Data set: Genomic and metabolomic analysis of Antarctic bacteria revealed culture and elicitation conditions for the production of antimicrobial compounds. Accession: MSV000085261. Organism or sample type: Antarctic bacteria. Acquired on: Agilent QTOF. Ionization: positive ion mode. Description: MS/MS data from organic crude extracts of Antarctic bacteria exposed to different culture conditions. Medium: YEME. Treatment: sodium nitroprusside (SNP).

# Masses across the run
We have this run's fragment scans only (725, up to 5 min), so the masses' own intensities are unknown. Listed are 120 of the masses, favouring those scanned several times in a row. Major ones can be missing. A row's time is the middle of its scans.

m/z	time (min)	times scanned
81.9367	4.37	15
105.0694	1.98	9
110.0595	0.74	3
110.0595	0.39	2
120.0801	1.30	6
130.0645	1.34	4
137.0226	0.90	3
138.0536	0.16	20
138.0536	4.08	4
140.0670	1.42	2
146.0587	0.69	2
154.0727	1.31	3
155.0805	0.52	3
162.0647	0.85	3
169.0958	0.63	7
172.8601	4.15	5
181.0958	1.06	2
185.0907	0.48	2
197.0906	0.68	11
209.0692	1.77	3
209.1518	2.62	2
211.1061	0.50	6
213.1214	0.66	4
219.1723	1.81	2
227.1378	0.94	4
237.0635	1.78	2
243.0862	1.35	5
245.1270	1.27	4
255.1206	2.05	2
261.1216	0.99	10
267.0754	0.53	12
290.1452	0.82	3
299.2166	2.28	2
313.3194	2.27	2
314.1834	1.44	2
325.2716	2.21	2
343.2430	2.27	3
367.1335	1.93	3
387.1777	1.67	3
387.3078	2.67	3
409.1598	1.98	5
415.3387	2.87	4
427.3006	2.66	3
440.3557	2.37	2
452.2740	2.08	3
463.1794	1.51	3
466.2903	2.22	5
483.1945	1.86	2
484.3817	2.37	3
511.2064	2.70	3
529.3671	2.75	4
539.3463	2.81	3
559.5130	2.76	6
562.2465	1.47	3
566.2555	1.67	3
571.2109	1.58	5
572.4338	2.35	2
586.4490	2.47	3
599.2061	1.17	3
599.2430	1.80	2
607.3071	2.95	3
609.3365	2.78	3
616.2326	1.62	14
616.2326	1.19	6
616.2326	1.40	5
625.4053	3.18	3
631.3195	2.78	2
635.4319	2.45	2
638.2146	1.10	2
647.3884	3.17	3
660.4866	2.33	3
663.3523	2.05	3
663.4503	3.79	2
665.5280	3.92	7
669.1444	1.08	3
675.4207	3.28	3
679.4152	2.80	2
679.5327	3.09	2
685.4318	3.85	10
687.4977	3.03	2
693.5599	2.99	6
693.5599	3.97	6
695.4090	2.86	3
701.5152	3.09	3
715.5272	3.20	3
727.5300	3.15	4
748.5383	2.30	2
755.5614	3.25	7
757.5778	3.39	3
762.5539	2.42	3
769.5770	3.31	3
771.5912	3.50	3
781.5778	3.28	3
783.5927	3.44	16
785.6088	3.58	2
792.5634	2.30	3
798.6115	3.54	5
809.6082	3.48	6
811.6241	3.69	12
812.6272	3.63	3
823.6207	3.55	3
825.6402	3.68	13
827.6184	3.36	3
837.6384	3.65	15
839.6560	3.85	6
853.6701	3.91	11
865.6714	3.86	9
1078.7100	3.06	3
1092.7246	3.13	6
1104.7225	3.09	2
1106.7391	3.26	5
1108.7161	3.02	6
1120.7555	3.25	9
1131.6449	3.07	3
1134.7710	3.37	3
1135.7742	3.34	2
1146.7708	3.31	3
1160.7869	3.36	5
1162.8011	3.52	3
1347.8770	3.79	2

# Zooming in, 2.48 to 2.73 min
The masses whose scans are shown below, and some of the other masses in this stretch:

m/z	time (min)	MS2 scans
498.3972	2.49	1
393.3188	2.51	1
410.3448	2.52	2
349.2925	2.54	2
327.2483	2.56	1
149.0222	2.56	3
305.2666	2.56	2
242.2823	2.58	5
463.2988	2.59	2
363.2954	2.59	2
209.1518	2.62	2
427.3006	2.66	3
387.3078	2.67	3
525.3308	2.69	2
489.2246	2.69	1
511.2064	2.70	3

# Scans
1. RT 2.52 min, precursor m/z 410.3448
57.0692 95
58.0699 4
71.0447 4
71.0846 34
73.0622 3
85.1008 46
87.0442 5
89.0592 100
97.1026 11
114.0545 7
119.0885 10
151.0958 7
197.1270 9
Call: [M+NH4]+ of C21H44O6; a weak lead is 2-[2-[2-[2-(2-undecoxyethoxy)ethoxy]ethoxy]ethoxy]ethanol, CCCCCCCCCCCOCCOCCOCCOCCOCCO or something close to it. Confidence 0.61. Likely class: Organooxygen compounds.
Assigned peaks: m/z 151.0958 C6H15O4+; m/z 87.0442 C4H7O2+; m/z 85.1008 C6H13+; m/z 71.0846 C5H11+; m/z 57.0692 C4H9+

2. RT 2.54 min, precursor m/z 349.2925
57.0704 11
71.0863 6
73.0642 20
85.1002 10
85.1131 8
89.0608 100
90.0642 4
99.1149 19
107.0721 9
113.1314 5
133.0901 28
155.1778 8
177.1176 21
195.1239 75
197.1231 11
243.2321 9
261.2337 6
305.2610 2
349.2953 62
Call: The ion is C19H41O5+. Confidence 0.97. Likely class: Organooxygen compounds. A better scan would help confirm this.
Assigned peaks: m/z 349.2953 precursor; m/z 243.2321 C15H31O2+; m/z 195.1239 C8H19O5+; m/z 155.1778 C11H23+; m/z 113.1314 C8H17+; m/z 99.1149 C7H15+; m/z 85.1002 C6H13+; m/z 73.0642 C4H9O+; m/z 71.0863 C5H11+; m/z 57.0704 C4H9+

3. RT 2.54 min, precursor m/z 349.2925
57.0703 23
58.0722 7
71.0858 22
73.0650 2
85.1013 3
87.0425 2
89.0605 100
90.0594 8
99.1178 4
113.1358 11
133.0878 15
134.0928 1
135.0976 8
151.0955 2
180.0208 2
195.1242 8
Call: The ion is C19H41O5+. A better scan would help confirm this. Confidence 0.96.
Assigned peaks: m/z 71.0858 C5H11+; m/z 57.0703 C4H9+

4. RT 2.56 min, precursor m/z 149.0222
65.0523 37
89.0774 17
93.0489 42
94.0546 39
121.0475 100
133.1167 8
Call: Best ion formula, uncertain: C8H5O3+. A better scan would help confirm this.

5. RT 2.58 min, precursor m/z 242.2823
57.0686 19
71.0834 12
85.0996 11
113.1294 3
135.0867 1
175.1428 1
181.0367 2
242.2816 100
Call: The ion is C16H36N+. Confidence 0.92. Likely class: Organonitrogen compounds. A better scan would help confirm this.
Assigned peaks: m/z 242.2816 precursor; m/z 85.0996 C6H13+; m/z 57.0686 C4H9+

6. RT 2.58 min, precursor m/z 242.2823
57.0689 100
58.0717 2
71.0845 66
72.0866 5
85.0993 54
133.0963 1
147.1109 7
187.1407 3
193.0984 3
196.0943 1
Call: The ion is C16H36N+. Confidence 1.00. Likely class: Organonitrogen compounds.
Assigned peaks: m/z 85.0993 C6H13+; m/z 71.0845 C5H11+; m/z 57.0689 C4H9+

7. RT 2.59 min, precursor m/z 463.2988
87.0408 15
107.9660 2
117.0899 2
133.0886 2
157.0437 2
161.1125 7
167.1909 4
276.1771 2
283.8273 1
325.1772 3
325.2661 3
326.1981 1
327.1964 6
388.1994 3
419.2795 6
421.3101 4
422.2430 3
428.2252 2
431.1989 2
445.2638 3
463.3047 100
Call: Best ion formula, uncertain: C25H44NaO6+. A better scan would help confirm this.

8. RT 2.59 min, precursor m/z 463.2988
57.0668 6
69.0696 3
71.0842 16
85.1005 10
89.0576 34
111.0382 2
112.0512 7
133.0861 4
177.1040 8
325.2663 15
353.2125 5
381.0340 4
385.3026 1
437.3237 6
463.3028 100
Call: Best ion formula, uncertain: C25H44NaO6+. A better scan would help confirm this.

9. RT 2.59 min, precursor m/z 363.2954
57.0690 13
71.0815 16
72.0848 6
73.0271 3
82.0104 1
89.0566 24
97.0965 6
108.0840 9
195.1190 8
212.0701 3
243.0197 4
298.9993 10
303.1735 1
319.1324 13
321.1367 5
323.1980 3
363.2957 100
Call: Small ions: 73.0271 C3H5O2+, 57.0690 C4H9+.

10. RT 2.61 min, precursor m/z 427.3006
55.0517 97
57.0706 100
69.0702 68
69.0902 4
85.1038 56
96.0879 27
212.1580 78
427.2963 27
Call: Small ions: 69.0702 C5H9+, 57.0706 C4H9+.

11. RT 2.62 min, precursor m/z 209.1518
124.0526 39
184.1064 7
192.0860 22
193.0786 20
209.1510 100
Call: Best ion formula, uncertain: C13H21O2+. May be an in-source fragment.

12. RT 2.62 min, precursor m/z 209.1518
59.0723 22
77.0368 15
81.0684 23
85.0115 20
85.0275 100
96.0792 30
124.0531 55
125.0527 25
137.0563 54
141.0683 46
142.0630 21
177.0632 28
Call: Best ion formula, uncertain: C13H21O2+. May be an in-source fragment. Some main peaks are unassigned, so the spectrum may be mixed.

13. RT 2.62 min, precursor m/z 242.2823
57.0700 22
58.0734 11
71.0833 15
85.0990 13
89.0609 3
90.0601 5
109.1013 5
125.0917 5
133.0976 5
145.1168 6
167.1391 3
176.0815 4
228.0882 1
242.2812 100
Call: The ion is C16H36N+.

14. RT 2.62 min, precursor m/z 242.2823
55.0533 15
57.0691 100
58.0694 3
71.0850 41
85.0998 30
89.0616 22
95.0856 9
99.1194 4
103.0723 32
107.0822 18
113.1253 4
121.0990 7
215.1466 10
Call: The ion is C16H36N+. Confidence 0.92. Likely class: Organonitrogen compounds.
Assigned peaks: m/z 85.0998 C6H13+; m/z 71.0850 C5H11+; m/z 57.0691 C4H9+; m/z 55.0533 C4H7+

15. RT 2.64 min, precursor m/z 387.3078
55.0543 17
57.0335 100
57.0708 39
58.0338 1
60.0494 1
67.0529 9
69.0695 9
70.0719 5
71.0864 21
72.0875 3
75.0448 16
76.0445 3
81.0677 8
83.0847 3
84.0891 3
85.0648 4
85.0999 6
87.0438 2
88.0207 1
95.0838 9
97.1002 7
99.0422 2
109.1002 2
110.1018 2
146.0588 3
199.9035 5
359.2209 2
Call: C22H43O5+; most likely C22H42O5 as [M+H]+. No structure assigned. Confidence 0.81.
Assigned peaks: m/z 97.1002 C7H13+; m/z 95.0838 C7H11+; m/z 85.0999 C6H13+; m/z 75.0448 C3H7O2+; m/z 71.0864 C5H11+; m/z 69.0695 C5H9+; m/z 67.0529 C5H7+; m/z 57.0708 C4H9+; m/z 57.0335 C3H5O+; m/z 55.0543 C4H7+

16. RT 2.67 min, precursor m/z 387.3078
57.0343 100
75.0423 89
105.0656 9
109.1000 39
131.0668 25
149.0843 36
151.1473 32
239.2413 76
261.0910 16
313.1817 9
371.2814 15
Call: Small ions: 75.0423 C3H7O2+, 57.0343 C3H5O+.

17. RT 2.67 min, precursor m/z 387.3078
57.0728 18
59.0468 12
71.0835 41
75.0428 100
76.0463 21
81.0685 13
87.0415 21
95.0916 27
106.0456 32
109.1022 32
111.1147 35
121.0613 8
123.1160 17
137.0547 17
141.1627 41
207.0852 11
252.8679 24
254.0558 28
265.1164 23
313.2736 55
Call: The ion is C22H43O5+. A better scan would help confirm this. Some main peaks are unassigned, so the spectrum may be mixed.

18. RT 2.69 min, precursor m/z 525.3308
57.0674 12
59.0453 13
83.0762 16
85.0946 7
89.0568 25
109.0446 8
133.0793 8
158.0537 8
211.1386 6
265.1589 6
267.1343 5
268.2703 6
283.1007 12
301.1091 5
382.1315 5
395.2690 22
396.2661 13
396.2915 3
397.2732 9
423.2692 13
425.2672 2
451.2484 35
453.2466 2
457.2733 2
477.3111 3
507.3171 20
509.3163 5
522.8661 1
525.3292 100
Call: Precursor loses H2O to 507.3171, C5H7NO3 to 396.2915.

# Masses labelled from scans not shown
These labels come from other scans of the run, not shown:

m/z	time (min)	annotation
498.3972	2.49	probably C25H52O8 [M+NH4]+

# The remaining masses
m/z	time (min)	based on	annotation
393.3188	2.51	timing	probably [M+H]+ of the molecule that gives 410.3448 (C21H44O6), usually a lab contaminant
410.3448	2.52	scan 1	tentatively 2-[2-[2-[2-(2-undecoxyethoxy)ethoxy]ethoxy]ethoxy]ethanol or an isomer, C21H44O6 [M+NH4]+, usually a lab contaminant
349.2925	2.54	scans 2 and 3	probably C19H41O5+
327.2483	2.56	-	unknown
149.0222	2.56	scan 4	tentatively C8H5O3+
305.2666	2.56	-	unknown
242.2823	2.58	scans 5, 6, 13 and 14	probably C16H36N+
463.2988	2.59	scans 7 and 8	tentatively C25H44NaO6+
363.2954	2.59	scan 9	unknown
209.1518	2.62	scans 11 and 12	tentatively C13H21O2+
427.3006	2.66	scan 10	unknown
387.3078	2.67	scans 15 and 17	probably C22H42O5 [M+H]+
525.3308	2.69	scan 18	unknown
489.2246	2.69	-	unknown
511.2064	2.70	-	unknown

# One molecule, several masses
- At 2.52 min, 2 masses probably come from one molecule, tentatively 2-[2-[2-[2-(2-undecoxyethoxy)ethoxy]ethoxy]ethoxy]ethanol or an isomer (C21H44O6), usually a lab contaminant: 410.3448 [M+NH4]+ and 393.3188 [M+H]+.